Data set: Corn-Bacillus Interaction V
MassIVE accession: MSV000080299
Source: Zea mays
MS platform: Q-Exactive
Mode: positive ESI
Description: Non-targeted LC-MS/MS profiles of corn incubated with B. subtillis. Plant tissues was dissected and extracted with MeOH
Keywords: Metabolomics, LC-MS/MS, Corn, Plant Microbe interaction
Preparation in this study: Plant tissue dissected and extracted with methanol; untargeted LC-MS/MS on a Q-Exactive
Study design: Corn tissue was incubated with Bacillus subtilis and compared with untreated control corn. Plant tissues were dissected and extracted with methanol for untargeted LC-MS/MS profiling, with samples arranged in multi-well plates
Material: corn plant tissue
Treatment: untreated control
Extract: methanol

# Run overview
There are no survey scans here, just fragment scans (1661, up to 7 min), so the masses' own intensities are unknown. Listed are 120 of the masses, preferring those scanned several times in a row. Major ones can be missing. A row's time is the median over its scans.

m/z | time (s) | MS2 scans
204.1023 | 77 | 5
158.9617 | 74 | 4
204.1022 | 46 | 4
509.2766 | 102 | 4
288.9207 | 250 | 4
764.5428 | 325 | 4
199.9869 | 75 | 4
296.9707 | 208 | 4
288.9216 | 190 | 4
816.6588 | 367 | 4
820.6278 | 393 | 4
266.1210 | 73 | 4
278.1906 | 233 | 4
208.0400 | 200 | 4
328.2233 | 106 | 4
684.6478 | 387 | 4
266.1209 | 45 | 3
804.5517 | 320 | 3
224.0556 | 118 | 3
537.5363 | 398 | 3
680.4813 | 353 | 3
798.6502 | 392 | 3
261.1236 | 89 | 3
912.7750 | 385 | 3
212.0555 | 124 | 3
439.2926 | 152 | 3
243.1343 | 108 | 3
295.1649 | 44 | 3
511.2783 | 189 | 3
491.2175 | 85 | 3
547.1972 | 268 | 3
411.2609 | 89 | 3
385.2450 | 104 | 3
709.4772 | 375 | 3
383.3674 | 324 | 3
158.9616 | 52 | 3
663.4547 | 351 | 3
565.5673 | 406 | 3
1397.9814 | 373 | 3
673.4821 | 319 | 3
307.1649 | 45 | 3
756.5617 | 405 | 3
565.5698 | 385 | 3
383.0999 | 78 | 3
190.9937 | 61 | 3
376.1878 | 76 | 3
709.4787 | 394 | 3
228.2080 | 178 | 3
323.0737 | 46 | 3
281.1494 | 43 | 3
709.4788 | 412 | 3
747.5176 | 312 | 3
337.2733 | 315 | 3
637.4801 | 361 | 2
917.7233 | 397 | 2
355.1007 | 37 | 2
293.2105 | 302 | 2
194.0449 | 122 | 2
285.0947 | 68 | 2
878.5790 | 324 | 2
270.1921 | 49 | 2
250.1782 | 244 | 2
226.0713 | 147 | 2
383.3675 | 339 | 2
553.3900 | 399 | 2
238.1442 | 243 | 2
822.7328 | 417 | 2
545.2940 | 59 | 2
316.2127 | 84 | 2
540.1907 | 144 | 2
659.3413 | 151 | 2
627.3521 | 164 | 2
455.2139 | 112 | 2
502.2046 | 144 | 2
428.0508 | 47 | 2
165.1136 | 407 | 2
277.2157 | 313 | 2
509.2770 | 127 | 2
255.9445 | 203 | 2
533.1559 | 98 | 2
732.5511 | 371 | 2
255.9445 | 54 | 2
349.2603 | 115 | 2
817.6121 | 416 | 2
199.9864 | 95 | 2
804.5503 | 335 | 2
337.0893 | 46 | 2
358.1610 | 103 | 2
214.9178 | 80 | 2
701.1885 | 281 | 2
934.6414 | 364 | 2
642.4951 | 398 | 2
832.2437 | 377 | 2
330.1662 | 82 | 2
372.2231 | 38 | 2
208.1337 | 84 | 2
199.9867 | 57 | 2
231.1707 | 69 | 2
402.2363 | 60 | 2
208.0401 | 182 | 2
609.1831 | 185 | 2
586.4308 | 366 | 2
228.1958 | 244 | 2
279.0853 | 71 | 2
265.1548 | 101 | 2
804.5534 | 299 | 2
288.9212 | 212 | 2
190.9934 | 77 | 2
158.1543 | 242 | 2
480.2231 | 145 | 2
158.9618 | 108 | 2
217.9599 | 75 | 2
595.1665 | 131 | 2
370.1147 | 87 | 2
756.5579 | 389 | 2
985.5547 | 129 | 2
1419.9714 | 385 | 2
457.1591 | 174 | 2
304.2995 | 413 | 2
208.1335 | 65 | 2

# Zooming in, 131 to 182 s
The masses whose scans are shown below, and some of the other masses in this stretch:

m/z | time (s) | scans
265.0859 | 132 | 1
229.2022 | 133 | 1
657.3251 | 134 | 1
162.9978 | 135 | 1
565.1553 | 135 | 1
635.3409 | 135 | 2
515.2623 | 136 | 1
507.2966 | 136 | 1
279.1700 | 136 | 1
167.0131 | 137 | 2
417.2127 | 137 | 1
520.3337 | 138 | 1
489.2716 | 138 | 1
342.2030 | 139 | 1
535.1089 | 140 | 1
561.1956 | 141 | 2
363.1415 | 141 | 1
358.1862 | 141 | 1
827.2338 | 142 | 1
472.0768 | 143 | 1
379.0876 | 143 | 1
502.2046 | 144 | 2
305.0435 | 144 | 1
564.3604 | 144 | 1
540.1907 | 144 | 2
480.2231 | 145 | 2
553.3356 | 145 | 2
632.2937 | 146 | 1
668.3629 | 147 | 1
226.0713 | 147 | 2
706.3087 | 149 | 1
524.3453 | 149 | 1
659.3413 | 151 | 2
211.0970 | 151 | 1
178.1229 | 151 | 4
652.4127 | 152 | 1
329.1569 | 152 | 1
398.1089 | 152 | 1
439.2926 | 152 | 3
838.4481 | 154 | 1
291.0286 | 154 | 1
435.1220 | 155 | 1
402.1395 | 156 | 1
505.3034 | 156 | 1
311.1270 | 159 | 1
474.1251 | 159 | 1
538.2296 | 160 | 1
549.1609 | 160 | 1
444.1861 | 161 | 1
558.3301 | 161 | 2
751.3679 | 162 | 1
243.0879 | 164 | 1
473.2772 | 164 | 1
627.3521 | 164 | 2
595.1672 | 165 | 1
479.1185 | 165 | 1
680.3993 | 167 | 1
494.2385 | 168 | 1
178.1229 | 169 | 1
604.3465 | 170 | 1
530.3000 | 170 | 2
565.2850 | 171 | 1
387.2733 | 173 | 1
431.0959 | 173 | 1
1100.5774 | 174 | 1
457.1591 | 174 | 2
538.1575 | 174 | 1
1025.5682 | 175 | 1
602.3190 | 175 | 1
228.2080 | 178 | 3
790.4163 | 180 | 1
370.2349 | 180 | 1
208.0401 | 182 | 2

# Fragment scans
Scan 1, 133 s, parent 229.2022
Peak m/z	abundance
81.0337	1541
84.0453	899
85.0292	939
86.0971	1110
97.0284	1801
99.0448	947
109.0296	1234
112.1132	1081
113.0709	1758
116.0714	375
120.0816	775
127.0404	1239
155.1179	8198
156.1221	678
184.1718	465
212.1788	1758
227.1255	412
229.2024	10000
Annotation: Likely formula C11H24N4O ([M+H]+, ion C11H25N4O+).
Peak formulas, by exact mass:
81.0337 C5H5O+
84.0453 C4H6NO+
86.0971 C5H12N+
113.0709 C5H9N2O+
120.0816 C8H10N+
155.1179 C8H15N2O+
229.2024 precursor
Structure candidates for C11H24N4O [M+H]+, most likely first:
N-(3-aminopropyl)-N'-(3-isocyanatopropyl)butane-1,4-diamine, NCCCNCCCCNCCCN=C=O: 15%
NCCCNCCCCN1CCCNC1=O (in silico): 12%
O=C1NCCCNCCCCNCCCN1 (in silico): 3%
other: 70%

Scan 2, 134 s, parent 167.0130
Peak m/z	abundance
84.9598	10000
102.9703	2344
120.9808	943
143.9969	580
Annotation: Reads as inorganic or metal-containing ion.

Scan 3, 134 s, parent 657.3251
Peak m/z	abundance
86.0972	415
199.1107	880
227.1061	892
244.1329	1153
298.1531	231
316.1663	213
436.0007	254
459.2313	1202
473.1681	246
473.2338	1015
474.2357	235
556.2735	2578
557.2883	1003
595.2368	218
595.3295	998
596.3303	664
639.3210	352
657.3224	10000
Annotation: Likely formula C30H46N6O9 ([M+Na]+, ion C30H46N6NaO9+). A better scan would help confirm this.
Peak formulas, by exact mass:
86.0972 C5H12N+
199.1107 C12H13N3+•
227.1061 C15H15O2+
244.1329 C15H18NO2+
298.1531 C15H21N3NaO2+
473.1681 C22H25N4O8+
556.2735 C26H39N5NaO7+
557.2883 C22H42N6NaO9+
657.3224 precursor
Structure candidates for C30H46N6O9 [M+Na]+, most likely first:
CC(C)CC(NC(=O)C1CCCN1C(=O)C1CCC(=O)N1)C(=O)N1CCCC1C(=O)N1CCCC1C(=O)NC(C(=O)O)C(C)O (in silico): 9%
CCC(C)C(NC(=O)C1CCCN1C(=O)C1CCC(=O)N1)C(=O)N1CCCC1C(=O)N1CCCC1C(=O)NC(C(=O)O)C(C)O (in silico): 5%
other: 86%

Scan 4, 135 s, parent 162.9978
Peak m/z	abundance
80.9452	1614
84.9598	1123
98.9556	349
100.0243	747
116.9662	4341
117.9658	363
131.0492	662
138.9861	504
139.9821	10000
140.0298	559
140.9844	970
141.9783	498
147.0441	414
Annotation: Reads as inorganic or metal-containing ion.

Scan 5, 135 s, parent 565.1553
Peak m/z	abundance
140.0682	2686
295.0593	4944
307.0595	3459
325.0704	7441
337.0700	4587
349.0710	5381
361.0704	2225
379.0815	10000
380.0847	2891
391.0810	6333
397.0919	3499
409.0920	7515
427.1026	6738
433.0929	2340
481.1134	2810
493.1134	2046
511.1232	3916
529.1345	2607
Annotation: The ion is C26H29O14+. Likely class: Flavonoids.
Peak formulas, by exact mass:
295.0593 C17H11O5+
307.0595 C18H11O5+
325.0704 C18H13O6+
337.0700 C19H13O6+
397.0919 C21H17O8+
427.1026 C22H19O9+
433.0929 C24H17O8+
481.1134 C25H21O10+
493.1134 C26H21O10+
511.1232 C26H23O11+
529.1345 C26H25O12+

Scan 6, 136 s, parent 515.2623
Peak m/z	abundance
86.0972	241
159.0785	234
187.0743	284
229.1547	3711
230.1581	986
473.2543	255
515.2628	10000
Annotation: Likely formula C28H36N4O4 ([M+Na]+, ion C28H36N4NaO4+). Another ion of the same compound would help confirm this.
Peak formulas, by exact mass:
86.0972 C5H12N+
159.0785 C9H12NaO+
229.1547 C11H21N2O3+
515.2628 precursor

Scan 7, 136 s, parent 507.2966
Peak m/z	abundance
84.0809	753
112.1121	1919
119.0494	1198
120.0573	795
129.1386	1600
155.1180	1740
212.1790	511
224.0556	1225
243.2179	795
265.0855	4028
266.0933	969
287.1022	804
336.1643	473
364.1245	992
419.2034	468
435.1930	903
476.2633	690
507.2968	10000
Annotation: Best ion formula, uncertain: C29H39N4O4+. Another ion of the same compound would help confirm this.
Peak formulas, by exact mass:
84.0809 C5H10N+
112.1121 C7H14N+
119.0494 C8H7O+
120.0573 C8H8O+•
129.1386 C7H17N2+
155.1180 C8H15N2O+
243.2179 C12H27N4O+
265.0855 C17H13O3+
266.0933 C15H12N3O2+
287.1022 C15H15N2O4+
507.2968 precursor

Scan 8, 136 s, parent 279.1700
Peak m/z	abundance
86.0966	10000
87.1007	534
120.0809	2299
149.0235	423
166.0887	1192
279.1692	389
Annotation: Tentatively H-Leu-Phe-OH, CC(C)CC(N)C(=O)NC(Cc1ccccc1)C(=O)O or a related isomer (C15H22N2O3, [M+H]+). Likely class: Carboxylic acids and derivatives.
Peak formulas, by exact mass:
86.0966 C5H12N+
120.0809 C8H10N+
149.0235 C8H5O3+
279.1692 precursor

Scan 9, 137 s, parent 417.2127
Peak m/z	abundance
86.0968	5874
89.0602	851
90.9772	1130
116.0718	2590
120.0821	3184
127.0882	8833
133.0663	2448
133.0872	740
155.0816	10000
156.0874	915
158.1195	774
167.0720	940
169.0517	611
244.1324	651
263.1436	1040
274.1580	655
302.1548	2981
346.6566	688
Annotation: Small ions: 155.0816 C7H11N2O2+, 89.0602 C4H9O2+, 86.0968 C5H12N+.

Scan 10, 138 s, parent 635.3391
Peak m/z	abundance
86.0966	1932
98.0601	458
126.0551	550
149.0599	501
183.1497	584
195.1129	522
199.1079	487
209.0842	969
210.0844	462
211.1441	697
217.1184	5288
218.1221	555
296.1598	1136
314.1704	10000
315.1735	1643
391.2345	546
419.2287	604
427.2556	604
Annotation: Comes out with scan 3, and together they fit one molecule, C30H46N6O9, as [M+Na]+ there and [M+H]+ here. So this ion is probably C30H47N6O9+.
Peak formulas, by exact mass:
86.0966 C5H12N+
98.0601 C5H8NO+
126.0551 C6H8NO2+
149.0599 C9H9O2+
183.1497 C10H19N2O+
195.1129 C10H15N2O2+
199.1079 C9H15N2O3+
211.1441 C11H19N2O2+
217.1184 C9H17N2O4+
296.1598 C14H22N3O4+
314.1704 C14H24N3O5+
427.2556 C20H35N4O6+
Structure candidates for C30H46N6O9 [M+H]+, most likely first:
CC(C)CC(NC(=O)C1CCCN1C(=O)C1CCC(=O)N1)C(=O)N1CCCC1C(=O)N1CCCC1C(=O)NC(C(=O)O)C(C)O (in silico): 13%
CCC(C)C(NC(=O)C1CCCN1C(=O)C1CCC(=O)N1)C(=O)N1CCCC1C(=O)N1CCCC1C(=O)NC(C(=O)O)C(C)O (in silico): 3%
other: 84%

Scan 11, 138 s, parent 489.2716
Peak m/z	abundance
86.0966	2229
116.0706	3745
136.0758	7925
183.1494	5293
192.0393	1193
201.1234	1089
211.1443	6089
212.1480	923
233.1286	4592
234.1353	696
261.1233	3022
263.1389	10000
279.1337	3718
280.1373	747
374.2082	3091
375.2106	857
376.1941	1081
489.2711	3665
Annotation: Small ions: 136.0758 C8H10NO+, 116.0706 C5H10NO2+, 86.0966 C5H12N+.

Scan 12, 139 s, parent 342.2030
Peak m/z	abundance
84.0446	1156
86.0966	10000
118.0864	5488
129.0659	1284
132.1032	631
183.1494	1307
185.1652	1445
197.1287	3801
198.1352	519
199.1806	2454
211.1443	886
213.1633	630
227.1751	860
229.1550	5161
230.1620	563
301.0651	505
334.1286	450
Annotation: Best ion formula, uncertain: C16H28N3O5+.
Peak formulas, by exact mass:
84.0446 C4H6NO+
86.0966 C5H12N+
118.0864 C5H12NO2+
129.0659 C5H9N2O2+
183.1494 C10H19N2O+
185.1652 C10H21N2O+
197.1287 C10H17N2O2+
199.1806 C11H23N2O+
211.1443 C11H19N2O2+
227.1751 C12H23N2O2+
229.1550 C11H21N2O3+

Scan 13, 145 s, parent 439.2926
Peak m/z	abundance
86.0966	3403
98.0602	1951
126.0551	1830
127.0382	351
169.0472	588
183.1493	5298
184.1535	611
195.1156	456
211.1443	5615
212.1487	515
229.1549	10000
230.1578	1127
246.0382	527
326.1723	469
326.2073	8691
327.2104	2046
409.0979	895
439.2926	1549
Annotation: Likely formula C22H38N4O5 ([M+H]+, ion C22H39N4O5+). Likely class: Polypeptides.
Peak formulas, by exact mass:
86.0966 C5H12N+
98.0602 C5H8NO+
126.0551 C6H8NO2+
183.1493 C10H19N2O+
211.1443 C11H19N2O2+
229.1549 C11H21N2O3+
326.1723 C15H24N3O5+
326.2073 C16H28N3O4+
439.2926 precursor
Structure candidates for C22H38N4O5 [M+H]+, most likely first:
CC(C)CC(N)C(=O)N1CCCC1C(=O)N1CCCC1C(=O)NC(CC(C)C)C(=O)O: 9%
CCC(C)C(N)C(=O)N1CCCC1C(=O)N1CCCC1C(=O)NC(CC(C)C)C(=O)O (in silico): 7%
CCC(C)C(NC(=O)C1CCCN1C(=O)C1CCCN1C(=O)C(N)CC(C)C)C(=O)O (in silico): 4%
CCC(C)C(N)C(=O)N1CCCC1C(=O)N1CCCC1C(=O)NC(C(=O)O)C(C)CC (in silico): 4%
other: 76%

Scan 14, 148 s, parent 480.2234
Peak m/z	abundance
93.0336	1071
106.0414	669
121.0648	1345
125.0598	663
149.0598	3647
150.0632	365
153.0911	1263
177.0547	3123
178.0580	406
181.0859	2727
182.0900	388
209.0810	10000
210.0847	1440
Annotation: Likely formula C24H30O9 ([M+NH4]+, ion C24H34NO9+).
Peak formulas, by exact mass:
93.0336 C6H5O+
121.0648 C8H9O+
125.0598 C7H9O2+
149.0598 C9H9O2+
153.0911 C9H13O2+
177.0547 C10H9O3+
181.0859 C10H13O3+
209.0810 C11H13O4+

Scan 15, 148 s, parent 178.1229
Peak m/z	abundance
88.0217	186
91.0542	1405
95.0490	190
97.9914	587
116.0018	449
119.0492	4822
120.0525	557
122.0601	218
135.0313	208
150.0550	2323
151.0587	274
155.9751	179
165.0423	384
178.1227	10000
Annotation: The ion is C11H16NO+.
Peak formulas, by exact mass:
91.0542 C7H7+
119.0492 C8H7O+
122.0601 C7H8NO+
178.1227 precursor

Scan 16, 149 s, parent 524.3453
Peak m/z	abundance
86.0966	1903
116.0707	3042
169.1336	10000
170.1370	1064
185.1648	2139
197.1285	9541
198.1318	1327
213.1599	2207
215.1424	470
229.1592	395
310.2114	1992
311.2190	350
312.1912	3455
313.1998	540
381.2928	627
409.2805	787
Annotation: Tentatively CC(C)CC(NC(=O)C(N)C(C)C)C(=O)N1CCCC1C(=O)NC(C(=O)N1CCCC1C(=O)O)C(C)C or a related isomer (C26H45N5O6, [M+H]+). Likely class: Polypeptides.
Peak formulas, by exact mass:
86.0966 C5H12N+
116.0707 C5H10NO2+
169.1336 C9H17N2O+
185.1648 C10H21N2O+
197.1285 C10H17N2O2+
213.1599 C11H21N2O2+
215.1424 C15H19O+
310.2114 C16H28N3O3+
312.1912 C15H26N3O4+
409.2805 C21H37N4O4+

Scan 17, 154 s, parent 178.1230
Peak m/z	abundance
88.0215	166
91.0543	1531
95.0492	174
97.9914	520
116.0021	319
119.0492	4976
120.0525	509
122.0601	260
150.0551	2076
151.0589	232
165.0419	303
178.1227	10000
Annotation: The ion is C11H16NO+.
Peak formulas, by exact mass:
91.0543 C7H7+
119.0492 C8H7O+
122.0601 C7H8NO+
178.1227 precursor

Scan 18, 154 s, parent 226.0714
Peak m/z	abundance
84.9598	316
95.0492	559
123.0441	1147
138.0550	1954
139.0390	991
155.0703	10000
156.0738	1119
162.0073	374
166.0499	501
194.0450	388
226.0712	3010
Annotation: Likely formula C10H11NO5 ([M+H]+, ion C10H12NO5+).
Peak formulas, by exact mass:
95.0492 C6H7O+
123.0441 C7H7O2+
138.0550 C7H8NO2+
139.0390 C7H7O3+
155.0703 C8H11O3+
166.0499 C8H8NO3+
226.0712 precursor

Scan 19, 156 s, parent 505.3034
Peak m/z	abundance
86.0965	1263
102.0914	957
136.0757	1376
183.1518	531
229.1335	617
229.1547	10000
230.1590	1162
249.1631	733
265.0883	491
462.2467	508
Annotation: Tentatively CCC(C)C(NC(=O)C1CCCN1C(=O)C(NC(=O)C(N)Cc1ccc(O)cc1)C(C)CC)C(=O)O or a related isomer (C26H40N4O6, [M+H]+).
Peak formulas, by exact mass:
86.0965 C5H12N+
102.0914 C5H12NO+
136.0757 C8H10NO+
229.1335 C14H17N2O+
229.1547 C11H21N2O3+
249.1631 C19H21+
Structure candidates for C26H40N4O6 [M+H]+, most likely first:
CCC(C)C(NC(=O)C1CCCN1C(=O)C(NC(=O)C(N)Cc1ccc(O)cc1)C(C)CC)C(=O)O: 38%
CCC(C)C(NC(=O)C1CCCN1C(=O)C(CC(C)C)NC(=O)C(N)Cc1ccc(O)cc1)C(=O)O (in silico): 3%
CCC(C)C(NC(=O)C(N)Cc1ccc(O)cc1)C(=O)N1CCCC1C(=O)NC(CC(C)C)C(=O)O (in silico): 3%
other: 56%

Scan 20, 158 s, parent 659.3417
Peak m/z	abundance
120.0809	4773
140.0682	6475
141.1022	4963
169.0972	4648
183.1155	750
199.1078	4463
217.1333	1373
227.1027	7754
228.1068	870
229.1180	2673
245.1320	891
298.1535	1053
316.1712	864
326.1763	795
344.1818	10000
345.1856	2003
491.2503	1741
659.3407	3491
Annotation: Likely formula C32H46N6O9 ([M+H]+, ion C32H47N6O9+). Likely class: Carboxylic acids and derivatives.
Peak formulas, by exact mass:
120.0809 C8H10N+
141.1022 C7H13N2O+
169.0972 C8H13N2O2+
199.1078 C9H15N2O3+
217.1333 C13H17N2O+
227.1027 C10H15N2O4+
229.1180 C10H17N2O4+
245.1320 C19H17+
326.1763 C20H24NO3+
344.1818 C15H26N3O6+
491.2503 C24H35N4O7+
659.3407 precursor
Structure candidates for C32H46N6O9 [M+H]+, most likely first:
CC(N)C(=O)N1CCCC1C(=O)NC(Cc1ccccc1)C(=O)N1CCCC1C(=O)NC(CCC(=O)O)C(=O)NC(C(=O)O)C(C)C (in silico): 23%
other: 77%

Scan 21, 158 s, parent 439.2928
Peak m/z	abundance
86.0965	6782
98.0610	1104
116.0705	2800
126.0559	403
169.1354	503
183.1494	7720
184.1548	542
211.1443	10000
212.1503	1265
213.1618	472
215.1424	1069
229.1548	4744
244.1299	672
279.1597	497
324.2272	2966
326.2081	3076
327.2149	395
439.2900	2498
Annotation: Likely formula C22H38N4O5 ([M+H]+, ion C22H39N4O5+). Likely class: Polypeptides.
Peak formulas, by exact mass:
86.0965 C5H12N+
98.0610 C5H8NO+
116.0705 C5H10NO2+
126.0559 C6H8NO2+
183.1494 C10H19N2O+
211.1443 C11H19N2O2+
215.1424 C15H19O+
229.1548 C11H21N2O3+
244.1299 C10H18N3O4+
279.1597 C16H23O4+
324.2272 C17H30N3O3+
326.2081 C16H28N3O4+
439.2900 precursor
Structure candidates for C22H38N4O5 [M+H]+, most likely first:
CC(C)CC(N)C(=O)N1CCCC1C(=O)NC(CC(C)C)C(=O)N1CCCC1C(=O)O (in silico): 7%
CCC(C)C(N)C(=O)N1CCCC1C(=O)NC(CC(C)C)C(=O)N1CCCC1C(=O)O (in silico): 4%
CCC(C)C(NC(=O)C1CCCN1C(=O)C(N)CC(C)C)C(=O)N1CCCC1C(=O)O (in silico): 3%
other: 86%

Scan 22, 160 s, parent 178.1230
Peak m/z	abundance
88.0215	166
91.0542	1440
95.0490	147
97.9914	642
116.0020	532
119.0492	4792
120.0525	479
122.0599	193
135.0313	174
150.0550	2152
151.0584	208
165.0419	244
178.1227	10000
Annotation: The ion is C11H16NO+.
Peak formulas, by exact mass:
91.0542 C7H7+
119.0492 C8H7O+
122.0599 C7H8NO+
178.1227 precursor

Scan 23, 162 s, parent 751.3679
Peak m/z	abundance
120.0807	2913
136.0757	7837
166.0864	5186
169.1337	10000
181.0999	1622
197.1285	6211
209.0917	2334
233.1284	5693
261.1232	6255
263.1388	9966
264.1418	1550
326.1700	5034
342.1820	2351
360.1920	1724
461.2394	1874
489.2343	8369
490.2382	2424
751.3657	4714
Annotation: Likely CC(C)C(NC(=O)C1CCCN1C(=O)C(N)Cc1ccc(O)cc1)C(=O)NC(CCC(=O)O)C(=O)N1CCCC1C(=O)NC(Cc1ccccc1)C(=O)O or a close isomer (C38H50N6O10, [M+H]+). Likely class: Carboxylic acids and derivatives.
Peak formulas, by exact mass:
120.0807 C8H10N+
136.0757 C8H10NO+
166.0864 C9H12NO2+
169.1337 C9H17N2O+
197.1285 C10H17N2O2+
209.0917 C10H13N2O3+
233.1284 C13H17N2O2+
261.1232 C14H17N2O3+
263.1388 C14H19N2O3+
342.1820 C19H24N3O3+
360.1920 C19H26N3O4+
489.2343 C24H33N4O7+
751.3657 precursor

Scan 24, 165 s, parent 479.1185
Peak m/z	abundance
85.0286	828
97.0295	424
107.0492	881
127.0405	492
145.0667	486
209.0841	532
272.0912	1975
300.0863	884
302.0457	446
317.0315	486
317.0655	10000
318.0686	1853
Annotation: Best ion formula, uncertain: C22H23O12+. Another ion of the same compound would help confirm this.
Peak formulas, by exact mass:
85.0286 C4H5O2+
107.0492 C7H7O+
317.0655 C16H13O7+

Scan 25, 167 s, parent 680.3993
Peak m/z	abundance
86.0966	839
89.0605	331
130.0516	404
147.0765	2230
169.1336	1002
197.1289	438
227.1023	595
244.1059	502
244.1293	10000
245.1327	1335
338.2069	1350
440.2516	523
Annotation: Likely formula C32H53N7O9 ([M+H]+, ion C32H54N7O9+).
Peak formulas, by exact mass:
86.0966 C5H12N+
147.0765 C5H11N2O3+
169.1336 C9H17N2O+
197.1289 C10H17N2O2+
227.1023 C10H15N2O4+
244.1293 C10H18N3O4+
338.2069 C17H28N3O4+
440.2516 C20H34N5O6+

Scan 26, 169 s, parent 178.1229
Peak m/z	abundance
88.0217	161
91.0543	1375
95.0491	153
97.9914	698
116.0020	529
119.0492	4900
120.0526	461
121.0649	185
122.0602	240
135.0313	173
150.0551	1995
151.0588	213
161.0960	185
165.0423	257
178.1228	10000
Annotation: The ion is C11H16NO+.
Peak formulas, by exact mass:
91.0543 C7H7+
119.0492 C8H7O+
122.0602 C7H8NO+
178.1228 precursor

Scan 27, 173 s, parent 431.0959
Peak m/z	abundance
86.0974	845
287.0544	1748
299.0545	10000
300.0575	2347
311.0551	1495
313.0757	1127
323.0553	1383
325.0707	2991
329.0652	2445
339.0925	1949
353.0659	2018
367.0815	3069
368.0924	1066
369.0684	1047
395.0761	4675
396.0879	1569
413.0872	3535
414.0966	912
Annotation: Likely formula C21H18O10 ([M+H]+, ion C21H19O10+). Likely class: Flavonoids.
Peak formulas, by exact mass:
287.0544 C15H11O6+
299.0545 C16H11O6+
311.0551 C17H11O6+
323.0553 C18H11O6+
325.0707 C18H13O6+
329.0652 C17H13O7+
353.0659 C19H13O7+
367.0815 C20H15O7+
395.0761 C21H15O8+
413.0872 C21H17O9+
Structure candidates for C21H18O10 [M+H]+, most likely first:
Derhamnosylmaysin, CC1OC(c2c(O)cc3oc(-c4ccc(O)c(O)c4)cc(=O)c3c2O)C(O)C(O)C1=O: 12%
other: 88%

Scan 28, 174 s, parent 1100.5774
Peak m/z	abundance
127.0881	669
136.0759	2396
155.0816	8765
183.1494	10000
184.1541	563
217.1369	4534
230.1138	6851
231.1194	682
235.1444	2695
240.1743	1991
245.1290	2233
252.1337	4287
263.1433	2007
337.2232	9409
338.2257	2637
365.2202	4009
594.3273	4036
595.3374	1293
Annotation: Tentatively CCC(C)C(NC(=O)C1CCCN1C(=O)CNC(=O)C1CCCN1C(=O)C(Cc1ccccc1)NC(=O)C1CCCN1C(=O)C(Cc1ccc(O)cc1)NC(=O)C(N)C(C)C)C(=O)N1CCCC1C(=O)NC(CC(N)=O)C(=O)O or a related isomer (C55H77N11O13, [M+H]+). Likely class: Carboxylic acids and derivatives.
Peak formulas, by exact mass:
136.0759 C8H10NO+
155.0816 C7H11N2O2+
183.1494 C10H19N2O+
230.1138 C9H16N3O4+
235.1444 C13H19N2O2+
240.1743 C17H22N+
245.1290 C14H17N2O2+
252.1337 C12H18N3O3+
263.1433 C19H19O+
Structure candidates for C55H77N11O13 [M+H]+, most likely first:
CCC(C)C(NC(=O)C1CCCN1C(=O)CNC(=O)C1CCCN1C(=O)C(Cc1ccccc1)NC(=O)C1CCCN1C(=O)C(Cc1ccc(O)cc1)NC(=O)C(N)C(C)C)C(=O)N1CCCC1C(=O)NC(CC(N)=O)C(=O)O: 20%
other: 80%

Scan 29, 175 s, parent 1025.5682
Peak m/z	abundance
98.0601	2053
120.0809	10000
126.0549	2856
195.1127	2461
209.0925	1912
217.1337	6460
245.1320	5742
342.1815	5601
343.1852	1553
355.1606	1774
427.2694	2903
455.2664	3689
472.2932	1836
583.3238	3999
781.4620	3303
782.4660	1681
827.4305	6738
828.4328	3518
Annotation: Best ion formula, uncertain: C50H77N10O13+.
Peak formulas, by exact mass:
98.0601 C5H8NO+
120.0809 C8H10N+
126.0549 C6H8NO2+
195.1127 C10H15N2O2+
209.0925 C10H13N2O3+
217.1337 C13H17N2O+
342.1815 C19H24N3O3+

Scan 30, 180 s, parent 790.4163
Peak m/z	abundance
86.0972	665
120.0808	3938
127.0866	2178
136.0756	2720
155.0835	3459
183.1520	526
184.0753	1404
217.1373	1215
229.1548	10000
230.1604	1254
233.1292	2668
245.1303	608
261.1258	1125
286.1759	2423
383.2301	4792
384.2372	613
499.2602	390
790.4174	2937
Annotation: Likely CCC(C)C(NC(=O)C1CCCN1C(=O)CNC(=O)C1CCCN1C(=O)C(Cc1ccccc1)NC(=O)C1CCCN1C(=O)C(N)Cc1ccc(O)cc1)C(=O)O or a close isomer (C41H55N7O9, [M+H]+).
Peak formulas, by exact mass:
86.0972 C5H12N+
120.0808 C8H10N+
127.0866 C6H11N2O+
136.0756 C8H10NO+
184.0753 C12H10NO+
229.1548 C11H21N2O3+
233.1292 C13H17N2O2+
261.1258 C17H15N3+•
286.1759 C13H24N3O4+
383.2301 C18H31N4O5+
790.4174 precursor

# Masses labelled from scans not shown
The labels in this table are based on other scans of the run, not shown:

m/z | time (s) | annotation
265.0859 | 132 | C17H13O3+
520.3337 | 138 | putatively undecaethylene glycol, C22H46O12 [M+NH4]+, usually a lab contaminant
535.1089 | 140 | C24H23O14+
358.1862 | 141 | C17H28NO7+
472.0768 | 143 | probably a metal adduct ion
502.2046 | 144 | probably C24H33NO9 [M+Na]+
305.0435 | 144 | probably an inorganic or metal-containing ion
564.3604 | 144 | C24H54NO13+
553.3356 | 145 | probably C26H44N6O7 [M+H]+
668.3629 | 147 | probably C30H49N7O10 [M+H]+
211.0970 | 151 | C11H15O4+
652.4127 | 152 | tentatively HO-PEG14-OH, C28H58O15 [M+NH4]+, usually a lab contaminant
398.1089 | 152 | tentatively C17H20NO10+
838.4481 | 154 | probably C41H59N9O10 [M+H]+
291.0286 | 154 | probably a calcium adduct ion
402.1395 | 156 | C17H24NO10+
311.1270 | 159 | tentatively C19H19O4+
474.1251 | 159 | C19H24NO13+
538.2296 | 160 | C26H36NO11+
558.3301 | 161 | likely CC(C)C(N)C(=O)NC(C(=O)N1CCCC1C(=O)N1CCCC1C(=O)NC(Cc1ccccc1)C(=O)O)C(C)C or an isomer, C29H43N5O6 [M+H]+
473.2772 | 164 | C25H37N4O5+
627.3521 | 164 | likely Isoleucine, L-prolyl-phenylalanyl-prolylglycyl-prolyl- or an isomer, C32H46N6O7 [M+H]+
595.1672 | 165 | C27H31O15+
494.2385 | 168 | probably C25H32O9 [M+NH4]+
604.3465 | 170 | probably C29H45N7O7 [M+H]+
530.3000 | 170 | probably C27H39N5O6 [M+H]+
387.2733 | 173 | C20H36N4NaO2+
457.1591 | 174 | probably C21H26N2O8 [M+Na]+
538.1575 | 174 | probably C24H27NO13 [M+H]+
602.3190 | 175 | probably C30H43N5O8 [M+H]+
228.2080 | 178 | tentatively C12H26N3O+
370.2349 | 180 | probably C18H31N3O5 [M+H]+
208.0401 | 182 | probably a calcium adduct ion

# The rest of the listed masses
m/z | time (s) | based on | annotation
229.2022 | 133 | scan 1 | probably C11H24N4O [M+H]+
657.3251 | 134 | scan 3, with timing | probably [M+Na]+ of the molecule that gives 635.3409 (C30H46N6O9)
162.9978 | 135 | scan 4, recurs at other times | probably an inorganic or metal-containing ion (perhaps background, or a peak's tail)
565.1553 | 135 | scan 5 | C26H29O14+
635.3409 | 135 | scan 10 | probably C30H46N6O9 [M+H]+
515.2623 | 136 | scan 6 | probably C28H36N4O4 [M+Na]+
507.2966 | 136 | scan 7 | tentatively C29H39N4O4+
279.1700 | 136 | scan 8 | tentatively H-Leu-Phe-OH or an isomer, C15H22N2O3 [M+H]+
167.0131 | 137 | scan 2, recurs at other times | probably an inorganic or metal-containing ion (perhaps background, or a peak's tail)
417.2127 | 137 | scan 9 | no label
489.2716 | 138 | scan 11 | no label
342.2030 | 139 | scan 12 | tentatively C16H28N3O5+
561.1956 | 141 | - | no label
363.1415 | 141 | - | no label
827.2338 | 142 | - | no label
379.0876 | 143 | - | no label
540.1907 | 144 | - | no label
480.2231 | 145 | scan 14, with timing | probably [M+H]+ of the molecule that gives 502.2046 (C24H33NO9)
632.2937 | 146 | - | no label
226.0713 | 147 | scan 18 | probably C10H11NO5 [M+H]+
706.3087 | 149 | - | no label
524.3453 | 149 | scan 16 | tentatively CC(C)CC(NC(=O)C(N)C(C)C)C(=O)N1CCCC1C(=O)NC(C(=O)N1CCCC1C(=O)O)C(C)C or an isomer, C26H45N5O6 [M+H]+
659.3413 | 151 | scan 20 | probably C32H46N6O9 [M+H]+
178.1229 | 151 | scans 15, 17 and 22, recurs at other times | C11H16NO+ (perhaps background, or a peak's tail)
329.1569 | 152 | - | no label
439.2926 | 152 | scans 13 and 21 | probably C22H38N4O5 [M+H]+
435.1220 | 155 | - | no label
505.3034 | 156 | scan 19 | tentatively CCC(C)C(NC(=O)C1CCCN1C(=O)C(NC(=O)C(N)Cc1ccc(O)cc1)C(C)CC)C(=O)O or an isomer, C26H40N4O6 [M+H]+
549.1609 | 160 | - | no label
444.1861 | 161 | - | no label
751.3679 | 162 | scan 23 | likely CC(C)C(NC(=O)C1CCCN1C(=O)C(N)Cc1ccc(O)cc1)C(=O)NC(CCC(=O)O)C(=O)N1CCCC1C(=O)NC(Cc1ccccc1)C(=O)O or an isomer, C38H50N6O10 [M+H]+
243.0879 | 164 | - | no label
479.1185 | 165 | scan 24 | tentatively C22H23O12+
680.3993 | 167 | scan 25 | probably C32H53N7O9 [M+H]+
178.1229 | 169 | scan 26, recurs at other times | C11H16NO+ (perhaps background, or a peak's tail)
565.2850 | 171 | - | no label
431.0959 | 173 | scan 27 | probably C21H18O10 [M+H]+
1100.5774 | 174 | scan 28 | tentatively CCC(C)C(NC(=O)C1CCCN1C(=O)CNC(=O)C1CCCN1C(=O)C(Cc1ccccc1)NC(=O)C1CCCN1C(=O)C(Cc1ccc(O)cc1)NC(=O)C(N)C(C)C)C(=O)N1CCCC1C(=O)NC(CC(N)=O)C(=O)O or an isomer, C55H77N11O13 [M+H]+
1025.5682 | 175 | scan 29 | tentatively C50H77N10O13+
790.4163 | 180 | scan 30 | likely CCC(C)C(NC(=O)C1CCCN1C(=O)CNC(=O)C1CCCN1C(=O)C(Cc1ccccc1)NC(=O)C1CCCN1C(=O)C(N)Cc1ccc(O)cc1)C(=O)O or an isomer, C41H55N7O9 [M+H]+

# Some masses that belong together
- At 135 s, 2 masses probably come from one molecule, C30H46N6O9: 635.3409 [M+H]+ and 657.3251 [M+Na]+.
- At 144 s, 2 masses probably come from one molecule, C24H33NO9: 502.2046 [M+Na]+ and 480.2231 [M+H]+.